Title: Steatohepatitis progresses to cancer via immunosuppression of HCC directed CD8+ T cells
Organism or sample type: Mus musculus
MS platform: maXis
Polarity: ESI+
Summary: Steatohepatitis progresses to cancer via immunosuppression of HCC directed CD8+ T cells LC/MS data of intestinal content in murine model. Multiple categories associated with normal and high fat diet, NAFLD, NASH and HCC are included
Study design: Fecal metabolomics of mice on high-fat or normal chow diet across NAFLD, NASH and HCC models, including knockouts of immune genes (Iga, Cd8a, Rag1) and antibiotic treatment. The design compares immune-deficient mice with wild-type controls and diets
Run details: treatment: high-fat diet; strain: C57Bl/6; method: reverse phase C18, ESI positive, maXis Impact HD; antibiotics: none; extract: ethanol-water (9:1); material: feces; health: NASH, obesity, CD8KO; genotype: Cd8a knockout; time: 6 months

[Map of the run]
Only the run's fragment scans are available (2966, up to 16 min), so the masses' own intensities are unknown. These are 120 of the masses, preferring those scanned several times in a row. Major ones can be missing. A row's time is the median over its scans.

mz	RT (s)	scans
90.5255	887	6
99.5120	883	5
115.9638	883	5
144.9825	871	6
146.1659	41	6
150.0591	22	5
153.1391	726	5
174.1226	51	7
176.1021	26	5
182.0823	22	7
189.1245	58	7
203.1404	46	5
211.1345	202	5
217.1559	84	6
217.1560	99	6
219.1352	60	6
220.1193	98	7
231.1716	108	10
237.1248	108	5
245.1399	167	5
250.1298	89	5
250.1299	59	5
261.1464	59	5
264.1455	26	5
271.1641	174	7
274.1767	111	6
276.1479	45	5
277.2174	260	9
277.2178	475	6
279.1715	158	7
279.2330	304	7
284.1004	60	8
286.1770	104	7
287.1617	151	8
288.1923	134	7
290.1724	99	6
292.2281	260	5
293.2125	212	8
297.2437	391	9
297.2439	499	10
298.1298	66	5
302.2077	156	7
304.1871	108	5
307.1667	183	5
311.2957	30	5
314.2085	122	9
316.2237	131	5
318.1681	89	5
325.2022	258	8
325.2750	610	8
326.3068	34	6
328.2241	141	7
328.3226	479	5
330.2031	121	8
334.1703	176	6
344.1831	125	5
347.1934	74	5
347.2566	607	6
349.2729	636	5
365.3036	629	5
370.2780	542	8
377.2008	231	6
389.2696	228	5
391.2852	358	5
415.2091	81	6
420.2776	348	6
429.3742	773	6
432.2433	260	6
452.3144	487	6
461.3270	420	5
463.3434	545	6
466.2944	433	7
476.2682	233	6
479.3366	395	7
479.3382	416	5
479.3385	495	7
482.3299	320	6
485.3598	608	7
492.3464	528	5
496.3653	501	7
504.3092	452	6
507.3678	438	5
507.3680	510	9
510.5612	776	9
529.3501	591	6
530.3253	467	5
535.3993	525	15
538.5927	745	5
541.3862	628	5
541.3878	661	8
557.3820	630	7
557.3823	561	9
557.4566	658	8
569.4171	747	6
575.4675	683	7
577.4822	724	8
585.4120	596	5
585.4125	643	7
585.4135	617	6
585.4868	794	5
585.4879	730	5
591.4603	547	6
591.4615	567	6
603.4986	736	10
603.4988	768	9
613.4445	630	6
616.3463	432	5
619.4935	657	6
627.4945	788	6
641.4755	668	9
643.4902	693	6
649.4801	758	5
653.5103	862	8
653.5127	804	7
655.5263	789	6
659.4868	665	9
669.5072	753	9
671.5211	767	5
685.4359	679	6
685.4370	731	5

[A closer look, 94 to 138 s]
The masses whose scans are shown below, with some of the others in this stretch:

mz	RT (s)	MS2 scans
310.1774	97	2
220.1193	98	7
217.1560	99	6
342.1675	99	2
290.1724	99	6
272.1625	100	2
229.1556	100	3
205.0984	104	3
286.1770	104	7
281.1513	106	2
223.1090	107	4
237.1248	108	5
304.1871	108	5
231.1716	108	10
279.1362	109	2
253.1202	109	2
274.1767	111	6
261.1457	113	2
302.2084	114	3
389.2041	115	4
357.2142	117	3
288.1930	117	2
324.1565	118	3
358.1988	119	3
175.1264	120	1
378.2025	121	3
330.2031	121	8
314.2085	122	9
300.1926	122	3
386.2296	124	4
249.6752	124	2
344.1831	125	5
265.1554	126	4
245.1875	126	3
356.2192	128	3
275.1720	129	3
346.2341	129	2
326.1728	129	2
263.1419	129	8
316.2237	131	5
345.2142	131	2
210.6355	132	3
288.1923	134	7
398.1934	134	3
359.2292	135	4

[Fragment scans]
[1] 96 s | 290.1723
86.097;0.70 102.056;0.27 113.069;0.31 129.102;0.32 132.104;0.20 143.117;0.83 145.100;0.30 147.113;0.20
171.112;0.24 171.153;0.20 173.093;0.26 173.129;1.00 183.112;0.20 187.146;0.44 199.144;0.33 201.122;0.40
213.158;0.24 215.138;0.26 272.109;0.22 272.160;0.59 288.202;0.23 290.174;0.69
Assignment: C12H24N3O5+; most likely C12H23N3O5 as [M+H]+. No structure assigned. This scan alone may not settle the call. (p = 0.88).
Peak formulas, by exact mass: 86.097 C5H12N+; 102.056 C4H8NO2+; 113.069 C5H9N2O+; 129.102 C6H13N2O+; 143.117 C7H15N2O+; 145.100 C11H13+; 147.113 C6H15N2O2+; 171.112 C8H15N2O2+; 173.093 C7H13N2O3+; 173.129 C8H17N2O2+; 183.112 C9H15N2O2+; 187.146 C9H19N2O2+; 199.144 C10H19N2O2+ (C2H5NO3 lost); 201.122 C9H17N2O3+ (C3H7NO2 lost); 213.158 C11H21N2O2+ (CH3NO3 lost); 215.138 C10H19N2O3+ (C2H5NO2 lost); 272.160 C12H22N3O4+ (H2O lost); 290.174 C12H24N3O5+ (precursor)

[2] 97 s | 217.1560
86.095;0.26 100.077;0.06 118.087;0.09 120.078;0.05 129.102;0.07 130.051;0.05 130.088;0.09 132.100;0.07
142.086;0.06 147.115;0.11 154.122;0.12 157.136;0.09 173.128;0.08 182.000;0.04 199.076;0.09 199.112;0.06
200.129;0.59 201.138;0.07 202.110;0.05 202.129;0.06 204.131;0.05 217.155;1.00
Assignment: C10H21N2O3+; most likely C10H20N2O3 as [M+H]+. No structure assigned. (p = 0.80).
Peak formulas, by exact mass: 86.095 C5H12N+; 100.077 C5H10NO+; 118.087 C5H12NO2+ (C5H9NO lost); 129.102 C6H13N2O+ (C4H8O2 lost); 130.051 C5H8NO3+ (C5H13N lost); 130.088 C6H12NO2+ (C4H9NO lost); 132.100 C6H14NO2+ (C4H7NO lost); 142.086 C7H12NO2+ (C3H9NO lost); 154.122 C9H16NO+ (CH5NO2 lost); 173.128 C8H17N2O2+ (C2H4O lost); 200.129 C10H18NO3+ (NH3 lost); 217.155 C10H21N2O3+ (precursor)

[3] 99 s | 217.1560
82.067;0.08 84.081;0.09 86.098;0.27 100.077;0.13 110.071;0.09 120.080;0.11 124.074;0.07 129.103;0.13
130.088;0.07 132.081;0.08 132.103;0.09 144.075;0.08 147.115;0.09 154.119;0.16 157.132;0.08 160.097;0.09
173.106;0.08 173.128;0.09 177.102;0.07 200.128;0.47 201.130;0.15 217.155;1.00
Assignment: C10H21N2O3+; most likely C10H20N2O3 as [M+H]+. No structure assigned. (p = 0.93). Likely class: Carboxylic acids and derivatives. This scan alone may not settle the call.
Peak formulas, by exact mass: 84.081 C5H10N+; 86.098 C5H12N+; 100.077 C5H10NO+; 120.080 C8H10N+; 124.074 C7H10NO+; 129.103 C6H13N2O+ (C4H8O2 lost); 130.088 C6H12NO2+ (C4H9NO lost); 132.081 C9H10N+; 132.103 C6H14NO2+ (C4H7NO lost); 157.132 C8H17N2O+ (C2H4O2 lost); 160.097 C7H14NO3+ (C3H7N lost); 173.128 C8H17N2O2+ (C2H4O lost); 200.128 C10H18NO3+ (NH3 lost); 217.155 C10H21N2O3+ (precursor)
Chance of each structure for C10H20N2O3 [M+H]+: 2-(5-aminopentanoylamino)-3-methylbutanoic acid, CC(C)C(NC(=O)CCCCN)C(=O)O 0.31; none of these 0.69

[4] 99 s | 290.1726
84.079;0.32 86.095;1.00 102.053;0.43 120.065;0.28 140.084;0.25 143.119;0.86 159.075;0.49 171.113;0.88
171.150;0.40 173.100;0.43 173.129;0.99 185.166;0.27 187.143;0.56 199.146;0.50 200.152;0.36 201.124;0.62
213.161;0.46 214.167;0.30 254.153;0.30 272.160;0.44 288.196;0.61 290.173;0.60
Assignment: C12H24N3O5+; most likely C12H23N3O5 as [M+H]+. No structure assigned. This scan alone may not settle the call. (p = 0.74).
Peak formulas, by exact mass: 86.095 C5H12N+; 120.065 C4H10NO3+; 143.119 C7H15N2O+; 159.075 C6H11N2O3+; 171.113 C8H15N2O2+; 171.150 C9H19N2O+; 173.129 C8H17N2O2+; 185.166 C10H21N2O+; 187.143 C9H19N2O2+; 199.146 C10H19N2O2+ (C2H5NO3 lost); 201.124 C9H17N2O3+ (C3H7NO2 lost); 213.161 C11H21N2O2+ (CH3NO3 lost); 272.160 C12H22N3O4+ (H2O lost); 290.173 C12H24N3O5+ (precursor)
Chance of each structure for C12H23N3O5 [M+H]+: Ser-Ala-Leu, CC(C)CC(NC(=O)C(C)NC(=O)C(N)CO)C(=O)O 0.04; Gly-Thr-Leu, CC(C)CC(NC(=O)C(NC(=O)CN)C(C)O)C(=O)O 0.04; Ala-Ser-Ile, CCC(C)C(NC(=O)C(CO)NC(=O)C(C)N)C(=O)O 0.03; none of these 0.89

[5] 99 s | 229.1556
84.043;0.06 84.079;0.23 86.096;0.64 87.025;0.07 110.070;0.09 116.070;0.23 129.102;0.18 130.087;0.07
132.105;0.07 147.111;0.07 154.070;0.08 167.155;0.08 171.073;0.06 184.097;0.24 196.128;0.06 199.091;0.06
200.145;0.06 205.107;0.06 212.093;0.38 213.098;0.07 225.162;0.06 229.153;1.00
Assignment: C11H21N2O3+; most likely C11H20N2O3 as [M+H]+. No structure assigned. This scan alone may not settle the call. (p = 0.89).
Peak formulas, by exact mass: 84.043 C4H6NO+; 84.079 C5H10N+; 86.096 C5H12N+; 116.070 C5H10NO2+; 129.102 C6H13N2O+; 130.087 C6H12NO2+ (C5H9NO lost); 167.155 C10H19N2+ (CH2O3 lost); 184.097 C9H14NO3+ (C2H7N lost); 229.153 C11H21N2O3+ (precursor)

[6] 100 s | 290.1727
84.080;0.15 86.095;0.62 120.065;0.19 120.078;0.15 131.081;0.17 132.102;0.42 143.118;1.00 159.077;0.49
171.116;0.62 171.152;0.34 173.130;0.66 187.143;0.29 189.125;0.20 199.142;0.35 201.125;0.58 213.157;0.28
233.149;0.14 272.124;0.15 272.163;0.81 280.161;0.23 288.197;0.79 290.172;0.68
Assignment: C12H24N3O5+; most likely C12H23N3O5 as [M+H]+. No structure assigned. (p = 0.90).
Peak formulas, by exact mass: 84.080 C5H10N+; 86.095 C5H12N+; 120.065 C4H10NO3+; 131.081 C5H11N2O2+; 132.102 C6H14NO2+; 143.118 C7H15N2O+; 159.077 C6H11N2O3+; 187.143 C9H19N2O2+; 199.142 C10H19N2O2+ (C2H5NO3 lost); 201.125 C9H17N2O3+ (C3H7NO2 lost); 233.149 C10H21N2O4+ (C2H3NO lost); 272.163 C12H22N3O4+ (H2O lost); 290.172 C12H24N3O5+ (precursor)

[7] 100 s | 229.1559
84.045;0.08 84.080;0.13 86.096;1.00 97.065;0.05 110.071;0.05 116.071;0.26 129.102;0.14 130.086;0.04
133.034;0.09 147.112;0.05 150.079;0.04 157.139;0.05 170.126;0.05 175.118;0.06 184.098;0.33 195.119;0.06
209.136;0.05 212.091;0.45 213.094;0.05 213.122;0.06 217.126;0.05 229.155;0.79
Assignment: C11H21N2O3+; most likely C11H20N2O3 as [M+H]+. No structure assigned. (p = 0.84). Likely class: Carboxylic acids and derivatives. This scan alone may not settle the call.
Peak formulas, by exact mass: 84.045 C4H6NO+; 84.080 C5H10N+; 86.096 C5H12N+; 97.065 C6H9O+; 116.071 C5H10NO2+; 129.102 C6H13N2O+; 130.086 C6H12NO2+ (C5H9NO lost); 147.112 C6H15N2O2+ (C5H6O lost); 184.098 C9H14NO3+ (C2H7N lost); 213.122 C10H17N2O3+ (CH4 lost); 229.155 C11H21N2O3+ (precursor)

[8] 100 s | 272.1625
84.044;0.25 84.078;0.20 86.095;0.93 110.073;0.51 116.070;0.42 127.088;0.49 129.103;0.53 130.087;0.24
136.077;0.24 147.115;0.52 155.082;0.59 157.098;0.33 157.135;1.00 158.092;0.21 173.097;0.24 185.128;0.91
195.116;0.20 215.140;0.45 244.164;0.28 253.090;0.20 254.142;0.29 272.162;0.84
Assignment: Fragments with one fitting formula: 116.070 C5H10NO2+, 86.095 C5H12N+. Commonly read as 86.095 (leucine or isoleucine immonium), though other structures fit. Formula: undetermined. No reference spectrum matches.

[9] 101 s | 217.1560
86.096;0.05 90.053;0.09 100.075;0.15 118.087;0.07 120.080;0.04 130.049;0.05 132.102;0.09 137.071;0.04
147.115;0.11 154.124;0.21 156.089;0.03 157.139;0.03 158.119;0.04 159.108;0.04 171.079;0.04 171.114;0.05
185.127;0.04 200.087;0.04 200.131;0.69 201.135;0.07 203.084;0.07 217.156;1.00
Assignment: Ion formula probably C10H21N2O3+.

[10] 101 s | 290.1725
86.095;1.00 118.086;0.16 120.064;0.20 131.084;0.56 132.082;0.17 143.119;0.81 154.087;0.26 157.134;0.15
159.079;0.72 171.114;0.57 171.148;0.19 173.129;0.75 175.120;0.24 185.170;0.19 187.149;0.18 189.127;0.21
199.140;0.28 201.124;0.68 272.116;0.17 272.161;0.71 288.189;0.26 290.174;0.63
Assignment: C12H24N3O5+; most likely C12H23N3O5 as [M+H]+. No structure assigned. This scan alone may not settle the call. (p = 0.74).
Peak formulas, by exact mass: 86.095 C5H12N+; 118.086 C5H12NO2+; 120.064 C4H10NO3+; 131.084 C10H11+; 132.082 C9H10N+; 143.119 C7H15N2O+; 154.087 C8H12NO2+; 157.134 C8H17N2O+; 171.114 C8H15N2O2+; 171.148 C9H19N2O+; 173.129 C8H17N2O2+; 201.124 C9H17N2O3+ (C3H7NO2 lost); 272.161 C12H22N3O4+ (H2O lost); 290.174 C12H24N3O5+ (precursor)
Chance of each structure for C12H23N3O5 [M+H]+: Ser-Ala-Leu, CC(C)CC(NC(=O)C(C)NC(=O)C(N)CO)C(=O)O 0.04; Gly-Thr-Leu, CC(C)CC(NC(=O)C(NC(=O)CN)C(C)O)C(=O)O 0.04; Ala-Ser-Ile, CCC(C)C(NC(=O)C(CO)NC(=O)C(C)N)C(=O)O 0.03; none of these 0.89

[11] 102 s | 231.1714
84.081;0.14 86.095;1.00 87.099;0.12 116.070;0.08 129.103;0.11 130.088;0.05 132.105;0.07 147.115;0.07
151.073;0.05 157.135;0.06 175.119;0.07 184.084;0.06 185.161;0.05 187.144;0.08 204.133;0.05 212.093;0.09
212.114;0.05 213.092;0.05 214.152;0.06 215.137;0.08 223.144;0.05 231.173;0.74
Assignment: C11H23N2O3+; most likely C11H22N2O3 as [M+H]+. No structure assigned. (p = 0.93). Likely class: Carboxylic acids and derivatives.
Peak formulas, by exact mass: 84.081 C5H10N+; 86.095 C5H12N+; 116.070 C5H10NO2+; 129.103 C6H13N2O+; 130.088 C6H12NO2+; 157.135 C8H17N2O+ (C3H6O2 lost); 187.144 C9H19N2O2+ (C2H4O lost); 215.137 C10H19N2O3+ (CH4 lost); 231.173 C11H23N2O3+ (precursor)
Chance of each structure for C11H22N2O3 [M+H]+: CCCCNCC(=O)NC(C(=O)O)C(C)C 0.06; Leucylvaline, CC(C)CC(N)C(=O)NC(C(=O)O)C(C)C 0.04; none of these 0.90

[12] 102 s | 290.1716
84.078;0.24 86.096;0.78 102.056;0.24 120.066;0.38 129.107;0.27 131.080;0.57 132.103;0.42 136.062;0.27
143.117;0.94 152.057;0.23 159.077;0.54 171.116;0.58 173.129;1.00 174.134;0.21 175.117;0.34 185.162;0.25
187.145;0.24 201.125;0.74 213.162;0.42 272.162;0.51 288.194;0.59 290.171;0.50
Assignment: C12H24N3O5+; most likely C12H23N3O5 as [M+H]+. No structure assigned. (p = 0.80).
Peak formulas, by exact mass: 86.096 C5H12N+; 102.056 C4H8NO2+; 120.066 C4H10NO3+; 132.103 C6H14NO2+; 143.117 C7H15N2O+; 152.057 C4H10NO5+; 159.077 C6H11N2O3+; 173.129 C8H17N2O2+; 187.145 C9H19N2O2+; 201.125 C9H17N2O3+ (C3H7NO2 lost); 213.162 C11H21N2O2+ (CH3NO3 lost); 272.162 C12H22N3O4+ (H2O lost); 290.171 C12H24N3O5+ (precursor)
Chance of each structure for C12H23N3O5 [M+H]+: Leu-Gly-Thr, CC(C)CC(N)C(=O)NCC(=O)NC(C(=O)O)C(C)O 0.10; Ala-Ser-Ile, CCC(C)C(NC(=O)C(CO)NC(=O)C(C)N)C(=O)O 0.09; Gly-Ile-Thr, CCC(C)C(NC(=O)CN)C(=O)NC(C(=O)O)C(C)O 0.06; Gly-Leu-Thr, CC(C)CC(NC(=O)CN)C(=O)NC(C(=O)O)C(C)O 0.05; Ile-Gly-Thr, CCC(C)C(N)C(=O)NCC(=O)NC(C(=O)O)C(C)O 0.04; none of these 0.66

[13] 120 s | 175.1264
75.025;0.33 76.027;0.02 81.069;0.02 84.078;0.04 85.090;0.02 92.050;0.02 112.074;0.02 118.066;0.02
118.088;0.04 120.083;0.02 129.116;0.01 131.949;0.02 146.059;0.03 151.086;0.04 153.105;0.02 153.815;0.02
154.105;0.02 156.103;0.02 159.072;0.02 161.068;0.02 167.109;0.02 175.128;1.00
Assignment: Ranked ion formulas (unconfirmed): C8H19N2S+ 0.09. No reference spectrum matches.

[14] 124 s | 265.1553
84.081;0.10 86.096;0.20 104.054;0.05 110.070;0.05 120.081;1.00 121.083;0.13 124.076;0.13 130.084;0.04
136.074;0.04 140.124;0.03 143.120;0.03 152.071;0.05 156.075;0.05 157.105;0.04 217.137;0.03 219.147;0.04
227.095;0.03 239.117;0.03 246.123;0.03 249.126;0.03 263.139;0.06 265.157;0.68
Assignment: C14H21N2O3+; most likely C14H20N2O3 as [M+H]+. No structure assigned. (p = 0.97).
Peak formulas, by exact mass: 84.081 C5H10N+; 86.096 C5H12N+; 120.081 C8H10N+; 124.076 C7H10NO+; 152.071 C8H10NO2+; 265.157 C14H21N2O3+ (precursor)
Chance of each structure for C14H20N2O3 [M+H]+: Phenylalanylvaline, CC(C)C(NC(=O)C(N)Cc1ccccc1)C(=O)O 0.18; none of these 0.82

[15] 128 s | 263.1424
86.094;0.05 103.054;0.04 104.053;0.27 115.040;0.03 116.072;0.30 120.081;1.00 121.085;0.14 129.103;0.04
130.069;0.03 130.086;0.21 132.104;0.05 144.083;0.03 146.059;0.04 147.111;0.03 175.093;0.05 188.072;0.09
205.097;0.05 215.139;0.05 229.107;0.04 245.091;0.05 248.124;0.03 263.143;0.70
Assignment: C11H23N2O3S+; most likely C11H22N2O3S as [M+H]+. No structure assigned. (p = 0.78). Likely class: Carboxylic acids and derivatives. This scan alone may not settle the call.
Peak formulas, by exact mass: 104.053 C4H10NS+; 116.072 C5H10NO2+; 120.081 C8H10N+; 129.103 C6H13N2O+; 130.086 C6H12NO2+; 215.139 C10H19N2O3+ (CH4S lost); 263.143 C11H23N2O3S+ (precursor)

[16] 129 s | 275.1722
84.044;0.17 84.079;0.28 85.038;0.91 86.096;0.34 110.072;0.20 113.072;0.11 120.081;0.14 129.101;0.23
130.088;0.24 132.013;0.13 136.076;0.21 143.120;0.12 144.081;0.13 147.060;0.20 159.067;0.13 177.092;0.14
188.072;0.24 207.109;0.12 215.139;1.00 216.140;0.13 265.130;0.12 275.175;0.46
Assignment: Mass differences fit C5H8 to 207.109. Fragments with one fitting formula: 120.081 C8H10N+, 113.072 C5H9N2O+, 86.096 C5H12N+, 85.038 C3H5N2O+, 84.079 C5H10N+. Commonly read as 86.096 (leucine or isoleucine immonium), 84.079 (lysine or pipecolate immonium), though other structures fit. Formula: undetermined. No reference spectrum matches.

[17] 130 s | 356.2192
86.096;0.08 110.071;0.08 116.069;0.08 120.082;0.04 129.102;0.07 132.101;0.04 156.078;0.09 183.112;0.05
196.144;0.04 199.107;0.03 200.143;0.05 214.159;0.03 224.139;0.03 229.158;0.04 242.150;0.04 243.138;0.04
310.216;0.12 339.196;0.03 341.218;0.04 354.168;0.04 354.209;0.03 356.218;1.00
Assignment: Ion formula probably C17H30N3O5+. This ion alone may not settle the call. (p = 0.64).
Peak formulas, by exact mass: 86.096 C5H12N+; 110.071 C5H8N3+; 116.069 C5H10NO2+; 120.082 C8H10N+; 129.102 C6H13N2O+; 132.101 C6H14NO2+; 183.112 C9H15N2O2+; 196.144 C10H18N3O+; 199.107 C9H15N2O3+; 200.143 C14H18N+; 214.159 C15H20N+; 224.139 C11H18N3O2+; 229.158 C16H21O+; 242.150 C11H20N3O3+; 243.138 C16H19O2+; 356.218 C17H30N3O5+ (precursor)

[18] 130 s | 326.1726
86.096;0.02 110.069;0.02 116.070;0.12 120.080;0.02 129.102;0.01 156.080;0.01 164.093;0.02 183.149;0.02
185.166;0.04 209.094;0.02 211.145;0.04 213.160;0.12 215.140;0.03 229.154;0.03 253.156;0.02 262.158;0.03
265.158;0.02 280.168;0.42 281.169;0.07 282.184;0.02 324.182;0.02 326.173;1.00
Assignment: The ion is C15H24N3O5+. (p = 0.94).
Peak formulas, by exact mass: 86.096 C5H12N+; 110.069 C5H8N3+; 116.070 C5H10NO2+; 120.080 C8H10N+; 164.093 C6H14NO4+; 183.149 C10H19N2O+; 185.166 C10H21N2O+; 211.145 C11H19N2O2+; 213.160 C11H21N2O2+; 215.140 C10H19N2O3+; 229.154 C11H21N2O3+ (C4H3NO2 lost); 253.156 C13H21N2O3+ (C2H3NO2 lost); 280.168 C14H22N3O3+ (CH2O2 lost); 282.184 C14H24N3O3+ (CO2 lost); 326.173 C15H24N3O5+ (precursor)

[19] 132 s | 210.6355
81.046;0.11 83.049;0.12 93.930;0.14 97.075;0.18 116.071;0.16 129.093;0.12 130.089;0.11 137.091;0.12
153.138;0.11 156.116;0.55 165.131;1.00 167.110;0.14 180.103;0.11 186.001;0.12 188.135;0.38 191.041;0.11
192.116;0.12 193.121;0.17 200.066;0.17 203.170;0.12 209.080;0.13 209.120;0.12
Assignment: Formula: undetermined. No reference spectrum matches.

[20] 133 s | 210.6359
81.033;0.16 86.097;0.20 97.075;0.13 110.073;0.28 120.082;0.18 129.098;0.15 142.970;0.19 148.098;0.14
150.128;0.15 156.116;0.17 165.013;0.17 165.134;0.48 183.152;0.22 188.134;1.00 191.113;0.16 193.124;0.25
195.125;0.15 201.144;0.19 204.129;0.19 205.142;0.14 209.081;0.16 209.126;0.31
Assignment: Formula: undetermined. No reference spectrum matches.

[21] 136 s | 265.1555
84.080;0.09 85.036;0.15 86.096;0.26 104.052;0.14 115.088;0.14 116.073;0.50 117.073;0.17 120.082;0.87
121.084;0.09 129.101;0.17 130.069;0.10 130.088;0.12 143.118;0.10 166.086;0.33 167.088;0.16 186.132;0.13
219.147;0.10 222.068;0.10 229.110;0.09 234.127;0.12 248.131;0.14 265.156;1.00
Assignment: C14H21N2O3+; most likely C14H20N2O3 as [M+H]+. No structure assigned. (p = 0.75). Likely class: Carboxylic acids and derivatives.
Peak formulas, by exact mass: 84.080 C5H10N+; 86.096 C5H12N+; 115.088 C5H11N2O+; 120.082 C8H10N+; 129.101 C6H13N2O+; 143.118 C7H15N2O+; 166.086 C9H12NO2+ (C5H9NO lost); 219.147 C13H19N2O+ (CH2O2 lost); 265.156 C14H21N2O3+ (precursor)
Chance of each structure for C14H20N2O3 [M+H]+: 2-(5-aminopentanoylamino)-3-phenylpropanoic acid, NCCCCC(=O)NC(Cc1ccccc1)C(=O)O 0.19; Phenamide, CC(C)(N)CC(=O)NC(Cc1ccccc1)C(=O)O 0.04; none of these 0.77

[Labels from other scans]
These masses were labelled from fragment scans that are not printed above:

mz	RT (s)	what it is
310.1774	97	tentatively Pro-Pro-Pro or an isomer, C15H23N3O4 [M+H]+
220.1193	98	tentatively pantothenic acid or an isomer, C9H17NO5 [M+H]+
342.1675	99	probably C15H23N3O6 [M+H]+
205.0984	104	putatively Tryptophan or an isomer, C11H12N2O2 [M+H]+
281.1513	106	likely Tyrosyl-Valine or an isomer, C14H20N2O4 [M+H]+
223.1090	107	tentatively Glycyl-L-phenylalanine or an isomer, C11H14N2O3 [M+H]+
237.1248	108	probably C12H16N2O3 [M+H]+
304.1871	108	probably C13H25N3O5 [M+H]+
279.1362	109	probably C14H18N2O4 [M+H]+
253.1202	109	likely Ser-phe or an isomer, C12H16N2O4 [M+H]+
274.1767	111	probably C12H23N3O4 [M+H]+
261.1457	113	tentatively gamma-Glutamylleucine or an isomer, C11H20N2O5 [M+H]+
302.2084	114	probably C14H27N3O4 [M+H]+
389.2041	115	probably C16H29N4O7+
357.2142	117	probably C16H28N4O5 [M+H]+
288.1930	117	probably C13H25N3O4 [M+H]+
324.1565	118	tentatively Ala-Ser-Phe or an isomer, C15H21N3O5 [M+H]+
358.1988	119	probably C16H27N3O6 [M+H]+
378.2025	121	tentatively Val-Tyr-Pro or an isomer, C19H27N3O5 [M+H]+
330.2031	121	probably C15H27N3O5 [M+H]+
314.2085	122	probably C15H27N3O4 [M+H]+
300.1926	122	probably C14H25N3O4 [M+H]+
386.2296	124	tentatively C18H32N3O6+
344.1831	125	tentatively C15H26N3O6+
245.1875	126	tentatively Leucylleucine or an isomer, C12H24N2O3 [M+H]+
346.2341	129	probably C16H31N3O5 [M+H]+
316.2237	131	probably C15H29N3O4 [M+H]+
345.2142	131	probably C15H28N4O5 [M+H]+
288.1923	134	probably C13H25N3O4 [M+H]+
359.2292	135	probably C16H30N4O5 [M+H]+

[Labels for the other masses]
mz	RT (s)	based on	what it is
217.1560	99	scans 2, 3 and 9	probably C10H20N2O3 [M+H]+
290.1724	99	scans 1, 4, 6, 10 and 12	probably C12H23N3O5 [M+H]+
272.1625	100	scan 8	no label
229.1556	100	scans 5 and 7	probably C11H20N2O3 [M+H]+
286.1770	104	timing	probably [M+H-H2O]+ of the molecule that gives 304.1871 (C13H25N3O5)
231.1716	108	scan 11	probably C11H22N2O3 [M+H]+
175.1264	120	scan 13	no label
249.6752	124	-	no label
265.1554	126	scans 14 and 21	probably C14H20N2O3 [M+H]+
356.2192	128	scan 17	tentatively C17H30N3O5+
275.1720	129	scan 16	no label
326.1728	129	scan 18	C15H24N3O5+
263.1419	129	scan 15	probably C11H22N2O3S [M+H]+
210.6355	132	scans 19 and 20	no label
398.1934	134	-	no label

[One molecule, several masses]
- At 108 s, 2 masses probably come from one molecule, C13H25N3O5: 304.1871 [M+H]+ and 286.1770 [M+H-H2O]+.